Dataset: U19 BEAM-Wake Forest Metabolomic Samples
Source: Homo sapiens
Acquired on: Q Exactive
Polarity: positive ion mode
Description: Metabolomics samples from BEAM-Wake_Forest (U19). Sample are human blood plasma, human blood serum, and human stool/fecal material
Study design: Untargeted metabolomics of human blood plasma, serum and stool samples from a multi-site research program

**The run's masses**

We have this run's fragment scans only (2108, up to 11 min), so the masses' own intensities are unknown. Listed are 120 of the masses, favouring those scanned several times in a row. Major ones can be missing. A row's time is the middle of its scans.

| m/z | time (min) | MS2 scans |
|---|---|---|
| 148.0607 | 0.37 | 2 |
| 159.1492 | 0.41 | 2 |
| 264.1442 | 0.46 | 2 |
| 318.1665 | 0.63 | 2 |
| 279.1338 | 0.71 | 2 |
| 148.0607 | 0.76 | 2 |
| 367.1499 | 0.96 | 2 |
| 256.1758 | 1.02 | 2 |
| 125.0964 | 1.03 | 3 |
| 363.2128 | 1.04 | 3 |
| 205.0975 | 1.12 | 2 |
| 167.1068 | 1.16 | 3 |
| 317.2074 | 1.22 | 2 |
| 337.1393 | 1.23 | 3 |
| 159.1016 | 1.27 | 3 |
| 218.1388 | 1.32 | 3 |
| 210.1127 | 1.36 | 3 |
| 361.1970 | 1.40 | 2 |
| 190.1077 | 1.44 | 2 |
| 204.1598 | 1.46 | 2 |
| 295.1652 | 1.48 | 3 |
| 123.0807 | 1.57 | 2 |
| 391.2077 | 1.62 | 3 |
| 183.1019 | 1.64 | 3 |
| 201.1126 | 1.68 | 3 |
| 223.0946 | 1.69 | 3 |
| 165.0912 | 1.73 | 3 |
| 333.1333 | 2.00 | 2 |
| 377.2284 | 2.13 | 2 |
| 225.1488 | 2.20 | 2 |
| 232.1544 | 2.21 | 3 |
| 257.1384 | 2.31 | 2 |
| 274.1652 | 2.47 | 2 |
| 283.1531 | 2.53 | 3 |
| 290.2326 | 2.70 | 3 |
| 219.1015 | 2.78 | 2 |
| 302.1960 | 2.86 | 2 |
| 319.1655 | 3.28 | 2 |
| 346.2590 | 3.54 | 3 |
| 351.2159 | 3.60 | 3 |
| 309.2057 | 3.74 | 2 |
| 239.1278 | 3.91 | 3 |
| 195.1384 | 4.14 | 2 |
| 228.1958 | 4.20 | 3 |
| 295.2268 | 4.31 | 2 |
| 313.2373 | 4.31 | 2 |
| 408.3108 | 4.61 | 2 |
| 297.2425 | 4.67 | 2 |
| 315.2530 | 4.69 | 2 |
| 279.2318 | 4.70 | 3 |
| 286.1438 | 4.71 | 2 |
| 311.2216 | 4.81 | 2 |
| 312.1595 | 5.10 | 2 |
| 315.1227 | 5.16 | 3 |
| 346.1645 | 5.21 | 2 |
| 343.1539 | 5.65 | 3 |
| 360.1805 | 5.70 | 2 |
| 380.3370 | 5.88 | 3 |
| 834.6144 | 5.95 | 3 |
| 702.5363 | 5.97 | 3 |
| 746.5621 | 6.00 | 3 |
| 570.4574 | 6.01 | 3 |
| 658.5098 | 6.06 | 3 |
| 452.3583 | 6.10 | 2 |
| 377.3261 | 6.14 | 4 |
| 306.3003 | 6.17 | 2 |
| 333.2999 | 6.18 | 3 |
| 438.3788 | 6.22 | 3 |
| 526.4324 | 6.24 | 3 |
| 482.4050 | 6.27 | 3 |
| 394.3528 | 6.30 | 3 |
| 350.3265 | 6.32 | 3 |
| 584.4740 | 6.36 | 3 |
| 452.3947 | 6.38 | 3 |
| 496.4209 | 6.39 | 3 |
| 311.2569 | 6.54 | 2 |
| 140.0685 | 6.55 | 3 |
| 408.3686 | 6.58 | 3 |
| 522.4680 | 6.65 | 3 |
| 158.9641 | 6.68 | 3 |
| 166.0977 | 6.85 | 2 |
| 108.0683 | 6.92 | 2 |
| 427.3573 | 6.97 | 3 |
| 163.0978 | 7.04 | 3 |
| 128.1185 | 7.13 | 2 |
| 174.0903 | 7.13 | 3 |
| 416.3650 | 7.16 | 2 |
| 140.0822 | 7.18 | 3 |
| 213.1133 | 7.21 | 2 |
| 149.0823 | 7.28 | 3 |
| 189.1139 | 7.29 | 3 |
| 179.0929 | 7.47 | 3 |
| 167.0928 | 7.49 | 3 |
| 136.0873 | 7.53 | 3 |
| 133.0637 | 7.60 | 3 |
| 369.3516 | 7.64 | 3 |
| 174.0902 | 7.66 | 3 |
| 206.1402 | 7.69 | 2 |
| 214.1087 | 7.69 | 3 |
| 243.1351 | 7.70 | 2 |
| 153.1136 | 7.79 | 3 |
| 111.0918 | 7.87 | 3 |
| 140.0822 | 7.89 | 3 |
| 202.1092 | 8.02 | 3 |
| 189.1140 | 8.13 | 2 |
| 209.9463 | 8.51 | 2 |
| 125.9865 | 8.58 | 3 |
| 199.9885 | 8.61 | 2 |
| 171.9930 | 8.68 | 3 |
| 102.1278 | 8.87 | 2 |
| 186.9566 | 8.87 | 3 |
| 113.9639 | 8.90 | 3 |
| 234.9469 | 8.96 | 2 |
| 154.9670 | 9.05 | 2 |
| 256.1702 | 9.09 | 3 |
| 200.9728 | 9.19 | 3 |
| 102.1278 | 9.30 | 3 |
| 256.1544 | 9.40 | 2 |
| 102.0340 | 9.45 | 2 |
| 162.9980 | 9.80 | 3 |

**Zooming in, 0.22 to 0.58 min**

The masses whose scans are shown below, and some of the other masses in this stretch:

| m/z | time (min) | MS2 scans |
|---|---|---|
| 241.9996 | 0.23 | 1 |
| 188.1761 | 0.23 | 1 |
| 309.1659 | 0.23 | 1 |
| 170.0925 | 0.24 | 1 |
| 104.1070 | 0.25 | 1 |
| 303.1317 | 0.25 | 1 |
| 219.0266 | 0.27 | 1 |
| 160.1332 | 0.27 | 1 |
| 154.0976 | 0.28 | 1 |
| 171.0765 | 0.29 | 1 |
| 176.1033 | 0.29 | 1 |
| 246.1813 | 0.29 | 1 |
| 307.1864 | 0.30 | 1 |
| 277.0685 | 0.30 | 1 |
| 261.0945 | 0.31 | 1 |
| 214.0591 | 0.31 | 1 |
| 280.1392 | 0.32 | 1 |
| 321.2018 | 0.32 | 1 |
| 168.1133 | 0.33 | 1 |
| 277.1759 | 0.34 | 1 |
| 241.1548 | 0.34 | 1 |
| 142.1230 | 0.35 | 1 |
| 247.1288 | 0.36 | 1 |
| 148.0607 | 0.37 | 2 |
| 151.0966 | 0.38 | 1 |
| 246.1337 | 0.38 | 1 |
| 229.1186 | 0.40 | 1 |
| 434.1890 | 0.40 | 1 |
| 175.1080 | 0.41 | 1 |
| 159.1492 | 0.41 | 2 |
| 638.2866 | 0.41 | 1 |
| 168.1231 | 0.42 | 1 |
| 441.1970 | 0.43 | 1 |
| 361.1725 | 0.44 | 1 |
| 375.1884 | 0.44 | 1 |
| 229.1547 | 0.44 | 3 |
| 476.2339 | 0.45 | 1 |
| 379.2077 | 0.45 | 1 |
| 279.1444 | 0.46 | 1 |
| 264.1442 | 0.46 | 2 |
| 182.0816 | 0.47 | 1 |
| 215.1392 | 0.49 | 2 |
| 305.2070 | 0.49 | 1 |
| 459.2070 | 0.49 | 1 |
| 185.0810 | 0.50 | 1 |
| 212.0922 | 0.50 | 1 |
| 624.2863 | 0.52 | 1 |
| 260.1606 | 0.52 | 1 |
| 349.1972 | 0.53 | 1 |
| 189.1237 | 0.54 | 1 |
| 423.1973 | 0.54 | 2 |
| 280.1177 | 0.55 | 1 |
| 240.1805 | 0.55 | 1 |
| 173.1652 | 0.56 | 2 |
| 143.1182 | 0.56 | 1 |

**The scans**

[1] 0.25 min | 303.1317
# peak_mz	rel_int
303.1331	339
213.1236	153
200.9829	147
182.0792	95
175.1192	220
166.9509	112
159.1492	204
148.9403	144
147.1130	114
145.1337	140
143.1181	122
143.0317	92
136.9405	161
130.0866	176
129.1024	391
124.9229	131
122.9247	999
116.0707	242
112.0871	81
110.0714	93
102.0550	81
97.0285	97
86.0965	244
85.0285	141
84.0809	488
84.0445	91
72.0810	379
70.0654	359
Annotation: Tentative composition C11H24KN2O5+. This ion alone may not settle the call.

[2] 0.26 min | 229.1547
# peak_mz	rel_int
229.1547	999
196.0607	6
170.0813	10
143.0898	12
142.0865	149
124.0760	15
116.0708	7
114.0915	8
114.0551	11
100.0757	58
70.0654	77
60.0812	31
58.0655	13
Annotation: Assigned ions: 142.0865 C7H12NO2+, 70.0654 C4H8N+. The ion is C11H21N2O3+. Likely class: Carboxylic acids and derivatives.

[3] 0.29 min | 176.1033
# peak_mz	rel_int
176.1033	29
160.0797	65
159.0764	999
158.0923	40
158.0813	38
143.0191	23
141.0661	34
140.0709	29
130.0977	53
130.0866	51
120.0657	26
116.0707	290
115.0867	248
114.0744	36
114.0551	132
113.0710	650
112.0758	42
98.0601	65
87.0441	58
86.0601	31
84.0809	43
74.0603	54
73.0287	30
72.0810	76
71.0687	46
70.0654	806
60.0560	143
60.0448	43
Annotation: Fragments: 159.0764 C6H11N2O3+, 113.0710 C5H9N2O+, 70.0654 C4H8N+. Neutral formula C6H13N3O3 ([M+H]+); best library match Citrulline, SMILES NC(=O)NCCCC(N)C(=O)O.

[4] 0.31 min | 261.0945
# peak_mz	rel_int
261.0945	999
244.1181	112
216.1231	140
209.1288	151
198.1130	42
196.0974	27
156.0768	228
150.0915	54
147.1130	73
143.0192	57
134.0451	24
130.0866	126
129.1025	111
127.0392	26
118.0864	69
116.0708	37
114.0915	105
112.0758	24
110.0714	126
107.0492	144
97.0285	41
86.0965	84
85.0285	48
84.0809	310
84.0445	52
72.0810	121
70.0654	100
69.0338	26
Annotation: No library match. No confident formula. Small ions: 156.0768 C6H10N3O2+, 130.0866 C6H12NO2+, 110.0714 C5H8N3+, 107.0492 C7H7O+, 84.0809 C5H10N+. Commonly read as 110.0714 (histidine immonium), 84.0809 (lysine or pipecolate immonium), though other structures fit.

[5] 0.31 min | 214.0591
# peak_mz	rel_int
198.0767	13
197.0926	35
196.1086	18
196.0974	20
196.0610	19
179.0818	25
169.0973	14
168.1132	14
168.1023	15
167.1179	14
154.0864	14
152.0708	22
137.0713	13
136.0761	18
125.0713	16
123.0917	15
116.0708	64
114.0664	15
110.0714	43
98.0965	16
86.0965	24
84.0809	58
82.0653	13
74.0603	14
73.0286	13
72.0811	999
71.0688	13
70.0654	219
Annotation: Elutes with scan 3, and the two masses fit one molecule, C6H13N3O3, as [M+H]+ there and [M+K]+ here. So this ion is probably C6H13KN3O3+.
Chance of each structure for C6H13N3O3 [M+K]+:
  Citrulline, NC(=O)NCCCC(N)C(=O)O, p=0.17
  none of these, p=0.83

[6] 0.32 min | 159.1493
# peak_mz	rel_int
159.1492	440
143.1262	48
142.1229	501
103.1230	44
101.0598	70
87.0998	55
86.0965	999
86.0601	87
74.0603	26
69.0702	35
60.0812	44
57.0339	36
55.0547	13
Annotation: The precursor loses H3N (ammonia) to 142.1229. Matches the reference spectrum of C3:0 Cadaverine. Formula C8H18N2O, ion [M+H]+, structure CCC(=O)NCCCCCN.

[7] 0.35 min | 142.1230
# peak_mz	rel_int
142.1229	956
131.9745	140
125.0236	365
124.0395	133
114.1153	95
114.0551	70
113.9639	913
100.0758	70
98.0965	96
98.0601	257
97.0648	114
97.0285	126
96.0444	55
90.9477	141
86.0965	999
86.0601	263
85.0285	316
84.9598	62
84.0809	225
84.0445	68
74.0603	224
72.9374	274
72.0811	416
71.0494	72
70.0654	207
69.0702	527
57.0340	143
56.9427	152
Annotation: Comes out with scan 6, and together they fit one molecule, C8H18N2O, as [M+H]+ there and [M+H-NH3]+ here. The ion is then C8H16NO+.

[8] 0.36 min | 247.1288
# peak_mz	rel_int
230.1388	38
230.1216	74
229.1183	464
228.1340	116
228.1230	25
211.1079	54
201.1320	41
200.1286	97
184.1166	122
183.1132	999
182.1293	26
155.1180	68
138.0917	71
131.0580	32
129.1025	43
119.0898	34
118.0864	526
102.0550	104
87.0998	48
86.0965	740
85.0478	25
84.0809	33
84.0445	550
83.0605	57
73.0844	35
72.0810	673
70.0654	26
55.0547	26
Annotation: [M+H]+ of C10H18N2O5; a weak lead is H-glu-val-oh, CC(C)C(NC(=O)C(N)CCC(=O)O)C(=O)O or something close to it.

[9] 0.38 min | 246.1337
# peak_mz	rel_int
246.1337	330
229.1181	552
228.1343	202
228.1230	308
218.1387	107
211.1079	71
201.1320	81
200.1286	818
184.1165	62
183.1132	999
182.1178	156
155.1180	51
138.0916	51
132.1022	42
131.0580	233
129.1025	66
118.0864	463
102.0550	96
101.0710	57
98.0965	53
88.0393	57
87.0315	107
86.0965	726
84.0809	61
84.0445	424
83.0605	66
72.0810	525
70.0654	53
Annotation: Peaks explained: 228.1230 C11H18NO4+, 200.1286 C10H18NO3+, 118.0864 C5H12NO2+, 86.0965 C5H12N+, 84.0445 C4H6NO+, 72.0810 C4H10N+. The ion is C11H20NO5+. Likely class: Carboxylic acids and derivatives.

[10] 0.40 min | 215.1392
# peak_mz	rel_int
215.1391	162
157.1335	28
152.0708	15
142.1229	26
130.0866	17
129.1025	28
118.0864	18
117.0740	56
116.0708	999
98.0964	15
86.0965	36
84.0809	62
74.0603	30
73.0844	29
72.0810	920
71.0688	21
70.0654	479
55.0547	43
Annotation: [M+H]+, C10H18N2O3, CC(C)C(N)C(=O)N1CCCC1C(=O)O, Valylproline [level 2]

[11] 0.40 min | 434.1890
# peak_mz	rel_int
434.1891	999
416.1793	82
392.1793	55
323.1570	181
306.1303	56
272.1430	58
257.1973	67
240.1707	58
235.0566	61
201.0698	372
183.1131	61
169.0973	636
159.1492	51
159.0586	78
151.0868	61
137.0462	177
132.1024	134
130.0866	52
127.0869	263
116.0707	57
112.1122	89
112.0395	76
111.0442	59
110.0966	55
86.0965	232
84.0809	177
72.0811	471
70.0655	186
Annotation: Fragments: 169.0973 C8H13N2O2+, 127.0869 C6H11N2O+, 86.0965 C5H12N+, 72.0811 C4H10N+. Likely formula C17H31N5O4S2 ([M+H]+, ion C17H32N5O4S2+).

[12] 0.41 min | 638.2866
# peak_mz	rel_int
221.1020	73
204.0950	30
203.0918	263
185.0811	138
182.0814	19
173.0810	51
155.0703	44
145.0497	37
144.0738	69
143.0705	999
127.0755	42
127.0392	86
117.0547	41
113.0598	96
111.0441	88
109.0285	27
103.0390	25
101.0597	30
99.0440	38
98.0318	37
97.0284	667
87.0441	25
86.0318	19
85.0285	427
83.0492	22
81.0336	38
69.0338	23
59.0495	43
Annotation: Likely formula C24H44O18 ([M+NH4]+, ion C24H48NO18+).

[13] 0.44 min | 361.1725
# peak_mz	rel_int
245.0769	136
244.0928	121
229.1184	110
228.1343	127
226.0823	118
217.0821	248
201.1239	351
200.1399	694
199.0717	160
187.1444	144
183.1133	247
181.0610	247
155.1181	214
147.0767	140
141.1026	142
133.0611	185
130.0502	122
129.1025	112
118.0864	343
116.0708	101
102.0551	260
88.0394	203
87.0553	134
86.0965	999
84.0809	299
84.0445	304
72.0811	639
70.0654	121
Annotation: Likely formula C14H24N4O7 ([M+H]+, ion C14H25N4O7+).
Chance of each structure for C14H24N4O7 [M+H]+:
  Glu-Val-Asn, CC(C)C(NC(=O)C(N)CCC(=O)O)C(=O)NC(CC(N)=O)C(=O)O, p=0.09
  Glu-Asn-Val, CC(C)C(NC(=O)C(CC(N)=O)NC(=O)C(N)CCC(=O)O)C(=O)O, p=0.03
  none of these, p=0.88

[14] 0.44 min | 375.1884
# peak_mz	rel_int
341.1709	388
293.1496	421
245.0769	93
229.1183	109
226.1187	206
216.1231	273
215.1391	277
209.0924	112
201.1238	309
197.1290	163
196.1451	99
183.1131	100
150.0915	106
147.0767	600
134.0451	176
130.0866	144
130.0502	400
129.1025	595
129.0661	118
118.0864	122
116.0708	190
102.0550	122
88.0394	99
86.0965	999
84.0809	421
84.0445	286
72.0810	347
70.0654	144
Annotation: [M+H]+ of C15H26N4O7; a weak lead is Asp-Leu-Gln, CC(C)CC(NC(=O)C(N)CC(=O)O)C(=O)NC(CCC(N)=O)C(=O)O or something close to it.

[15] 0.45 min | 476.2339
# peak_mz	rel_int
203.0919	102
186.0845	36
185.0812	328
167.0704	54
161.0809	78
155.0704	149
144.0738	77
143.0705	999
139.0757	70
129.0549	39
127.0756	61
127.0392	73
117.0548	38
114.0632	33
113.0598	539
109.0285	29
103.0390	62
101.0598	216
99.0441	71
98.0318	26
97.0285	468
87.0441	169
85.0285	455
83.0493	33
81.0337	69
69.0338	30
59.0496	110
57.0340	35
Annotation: Likely formula C18H34O13 ([M+NH4]+, ion C18H38NO13+).

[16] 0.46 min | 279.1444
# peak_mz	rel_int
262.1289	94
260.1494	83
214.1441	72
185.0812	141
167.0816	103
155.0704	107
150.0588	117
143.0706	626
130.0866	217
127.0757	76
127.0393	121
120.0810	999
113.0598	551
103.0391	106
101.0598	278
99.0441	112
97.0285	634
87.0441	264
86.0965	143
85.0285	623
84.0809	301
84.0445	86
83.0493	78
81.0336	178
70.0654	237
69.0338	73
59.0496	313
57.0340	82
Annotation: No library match. No confident formula. Small ions: 143.0706 C7H11O3+, 120.0810 C8H10N+, 113.0598 C6H9O2+, 85.0285 C4H5O2+, 59.0496 C3H7O+. Commonly read as 120.0810 (phenylalanine immonium), though other structures fit.

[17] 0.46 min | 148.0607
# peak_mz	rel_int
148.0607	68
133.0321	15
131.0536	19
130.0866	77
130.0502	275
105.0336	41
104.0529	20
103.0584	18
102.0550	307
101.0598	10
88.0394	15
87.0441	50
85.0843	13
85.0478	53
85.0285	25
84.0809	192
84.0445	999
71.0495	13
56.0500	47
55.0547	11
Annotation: Neutral formula C5H9NO4 ([M+H]+); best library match glutamic acid, SMILES NC(CCC(=O)O)C(=O)O.

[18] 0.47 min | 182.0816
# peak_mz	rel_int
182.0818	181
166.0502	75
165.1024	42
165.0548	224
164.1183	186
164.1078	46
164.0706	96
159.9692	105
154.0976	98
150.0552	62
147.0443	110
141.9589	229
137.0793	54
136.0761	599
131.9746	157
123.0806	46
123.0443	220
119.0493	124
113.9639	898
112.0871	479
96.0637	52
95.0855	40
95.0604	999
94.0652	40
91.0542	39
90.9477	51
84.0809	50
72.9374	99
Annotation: The ion is C9H12NO3+.

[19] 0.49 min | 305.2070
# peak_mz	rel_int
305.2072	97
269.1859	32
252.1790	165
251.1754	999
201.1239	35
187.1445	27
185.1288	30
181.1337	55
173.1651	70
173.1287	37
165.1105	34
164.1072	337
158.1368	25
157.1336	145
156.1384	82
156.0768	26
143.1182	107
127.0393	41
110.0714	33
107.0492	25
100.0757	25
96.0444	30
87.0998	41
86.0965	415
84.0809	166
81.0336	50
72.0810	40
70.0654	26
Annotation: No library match. Candidate ion formulas, none certain: C14H29N2O5+ 0.71. The first would be C14H28N2O5 as [M+H]+. Mass differences fit 3 H2O to 251.1754. Small ions: 157.1336 C8H17N2O+, 156.1384 C9H18NO+, 143.1182 C7H15N2O+, 86.0965 C5H12N+, 84.0809 C5H10N+. Commonly read as 86.0965 (leucine or isoleucine immonium), 84.0809 (lysine or pipecolate immonium), though other structures fit.

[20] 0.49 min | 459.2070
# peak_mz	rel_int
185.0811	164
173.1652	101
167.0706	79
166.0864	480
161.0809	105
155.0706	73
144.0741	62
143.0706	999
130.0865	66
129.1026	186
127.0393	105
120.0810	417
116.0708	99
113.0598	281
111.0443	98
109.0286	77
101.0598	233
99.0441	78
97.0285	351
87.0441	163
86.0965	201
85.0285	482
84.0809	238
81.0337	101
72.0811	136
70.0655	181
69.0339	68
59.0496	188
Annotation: Elutes with scan 15, and together they fit one molecule, C18H34O13, as [M+NH4]+ there and [M+H]+ here. Without that clue: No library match. No confident formula. Small ions: 166.0864 C9H12NO2+, 143.0706 C7H11O3+, 120.0810 C8H10N+, 97.0285 C5H5O2+, 85.0285 C4H5O2+. Commonly read as 120.0810 (phenylalanine immonium), though other structures fit.

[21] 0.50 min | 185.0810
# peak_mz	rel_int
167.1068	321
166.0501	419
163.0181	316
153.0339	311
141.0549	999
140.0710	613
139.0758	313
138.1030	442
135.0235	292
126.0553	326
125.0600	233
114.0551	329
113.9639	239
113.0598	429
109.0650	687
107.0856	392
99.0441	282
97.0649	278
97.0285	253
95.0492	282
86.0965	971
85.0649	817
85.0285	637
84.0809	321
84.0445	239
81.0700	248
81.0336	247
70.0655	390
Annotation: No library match. No confident formula. Mass differences fit CH2O2 to 139.0758, C2H4O2 to 125.0600. Small ions: 141.0549 C7H9O3+, 140.0710 C7H10NO2+, 109.0650 C7H9O+, 85.0649 C5H9O+, 85.0285 C4H5O2+.

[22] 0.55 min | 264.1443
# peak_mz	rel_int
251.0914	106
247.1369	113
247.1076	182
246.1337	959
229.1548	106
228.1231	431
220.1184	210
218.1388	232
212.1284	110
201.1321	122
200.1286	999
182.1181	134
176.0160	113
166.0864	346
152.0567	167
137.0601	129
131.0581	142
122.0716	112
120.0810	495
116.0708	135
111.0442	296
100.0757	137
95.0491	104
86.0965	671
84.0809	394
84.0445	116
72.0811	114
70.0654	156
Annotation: Assigned ions: 246.1337 C11H20NO5+, 228.1231 C11H18NO4+, 200.1286 C10H18NO3+, 120.0810 C8H10N+, 86.0965 C5H12N+, 84.0809 C5H10N+. Likely formula C11H21NO6 ([M+H]+, ion C11H22NO6+).

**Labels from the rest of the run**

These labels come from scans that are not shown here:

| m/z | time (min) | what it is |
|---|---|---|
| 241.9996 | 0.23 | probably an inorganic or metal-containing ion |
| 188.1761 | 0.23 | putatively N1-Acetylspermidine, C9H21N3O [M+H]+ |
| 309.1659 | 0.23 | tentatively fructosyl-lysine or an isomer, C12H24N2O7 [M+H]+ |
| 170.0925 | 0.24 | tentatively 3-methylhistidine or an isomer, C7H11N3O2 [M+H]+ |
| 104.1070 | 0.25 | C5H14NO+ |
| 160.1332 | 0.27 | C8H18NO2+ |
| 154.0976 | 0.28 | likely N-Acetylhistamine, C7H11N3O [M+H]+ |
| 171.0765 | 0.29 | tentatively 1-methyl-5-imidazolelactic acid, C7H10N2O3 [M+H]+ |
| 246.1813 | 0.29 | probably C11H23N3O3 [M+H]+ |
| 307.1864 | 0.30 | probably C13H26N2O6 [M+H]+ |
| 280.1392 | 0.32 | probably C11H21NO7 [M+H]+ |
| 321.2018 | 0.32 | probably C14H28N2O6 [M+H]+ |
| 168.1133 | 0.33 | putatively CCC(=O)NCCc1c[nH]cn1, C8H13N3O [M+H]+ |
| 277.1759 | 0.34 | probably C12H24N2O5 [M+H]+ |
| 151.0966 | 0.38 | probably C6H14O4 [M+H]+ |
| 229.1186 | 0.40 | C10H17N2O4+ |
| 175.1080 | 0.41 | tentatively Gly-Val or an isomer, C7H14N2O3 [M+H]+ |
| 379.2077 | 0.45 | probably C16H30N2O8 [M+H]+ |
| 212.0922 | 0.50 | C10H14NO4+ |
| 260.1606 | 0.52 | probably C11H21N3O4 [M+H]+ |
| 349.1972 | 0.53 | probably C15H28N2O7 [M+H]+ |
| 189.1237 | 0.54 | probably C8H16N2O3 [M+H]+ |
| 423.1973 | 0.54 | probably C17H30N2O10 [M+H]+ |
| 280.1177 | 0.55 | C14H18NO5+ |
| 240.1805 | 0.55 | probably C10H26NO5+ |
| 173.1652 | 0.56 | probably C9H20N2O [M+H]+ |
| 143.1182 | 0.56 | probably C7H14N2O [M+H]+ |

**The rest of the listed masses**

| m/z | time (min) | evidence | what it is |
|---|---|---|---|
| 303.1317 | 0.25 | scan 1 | tentatively C11H24KN2O5+ |
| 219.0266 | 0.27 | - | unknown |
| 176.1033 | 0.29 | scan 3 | putatively Citrulline, C6H13N3O3 [M+H]+ |
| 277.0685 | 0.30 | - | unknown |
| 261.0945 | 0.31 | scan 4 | unknown |
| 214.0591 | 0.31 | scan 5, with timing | probably [M+K]+ of the molecule that gives 176.1033 (putatively Citrulline) |
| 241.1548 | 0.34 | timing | probably [M+H-2H2O]+ of the molecule that gives 277.1759 (C12H24N2O5) |
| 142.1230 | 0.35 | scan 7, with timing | probably [M+H-NH3]+ of the molecule that gives 159.1492 (putatively C3:0 Cadaverine) |
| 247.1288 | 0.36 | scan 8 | tentatively H-glu-val-oh or an isomer, C10H18N2O5 [M+H]+ |
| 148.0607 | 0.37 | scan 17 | putatively glutamic acid, C5H9NO4 [M+H]+ |
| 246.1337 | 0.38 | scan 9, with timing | probably [M+H-H2O]+ of the molecule that gives 264.1442 (C11H21NO6) |
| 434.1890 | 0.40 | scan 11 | probably C17H31N5O4S2 [M+H]+ |
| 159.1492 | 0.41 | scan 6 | putatively C3:0 Cadaverine, C8H18N2O [M+H]+ |
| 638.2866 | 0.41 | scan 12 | probably C24H44O18 [M+NH4]+ |
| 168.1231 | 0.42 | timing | probably [M+NH4]+ of the molecule that gives 151.0966 (C6H14O4) |
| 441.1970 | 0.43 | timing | probably [M+H-H2O]+ of the molecule that gives 476.2339 (C18H34O13) |
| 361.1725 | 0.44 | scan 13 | probably C14H24N4O7 [M+H]+ |
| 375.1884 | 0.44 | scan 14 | tentatively Asp-Leu-Gln or an isomer, C15H26N4O7 [M+H]+ |
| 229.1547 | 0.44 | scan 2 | C11H21N2O3+ |
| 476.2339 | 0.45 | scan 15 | probably C18H34O13 [M+NH4]+ |
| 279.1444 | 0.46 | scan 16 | unknown |
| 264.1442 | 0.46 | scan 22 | probably C11H21NO6 [M+H]+ |
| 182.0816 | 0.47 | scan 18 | probably C9H12NO3+ |
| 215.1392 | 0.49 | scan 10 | putatively Valylproline, C10H18N2O3 [M+H]+ |
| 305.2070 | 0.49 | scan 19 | unknown |
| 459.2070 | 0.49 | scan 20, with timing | probably [M+H]+ of the molecule that gives 476.2339 (C18H34O13) |
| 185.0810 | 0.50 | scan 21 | unknown |
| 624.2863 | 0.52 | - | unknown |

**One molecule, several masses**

- At 0.29 min, 2 masses probably come from one molecule, putatively Citrulline (C6H13N3O3): 176.1033 [M+H]+ and 214.0591 [M+K]+.
- At 0.34 min, 2 masses probably come from one molecule, C12H24N2O5: 277.1759 [M+H]+ and 241.1548 [M+H-2H2O]+.
- At 0.38 min, 2 masses probably come from one molecule, C6H14O4: 151.0966 [M+H]+ and 168.1231 [M+NH4]+.
- At 0.41 min, 2 masses probably come from one molecule, putatively C3:0 Cadaverine (C8H18N2O): 159.1492 [M+H]+ and 142.1230 [M+H-NH3]+.
- At 0.45 min, 3 masses probably come from one molecule, C18H34O13: 476.2339 [M+NH4]+, 459.2070 [M+H]+ and 441.1970 [M+H-H2O]+.
- At 0.46 min, 2 masses probably come from one molecule, C11H21NO6: 264.1442 [M+H]+ and 246.1337 [M+H-H2O]+.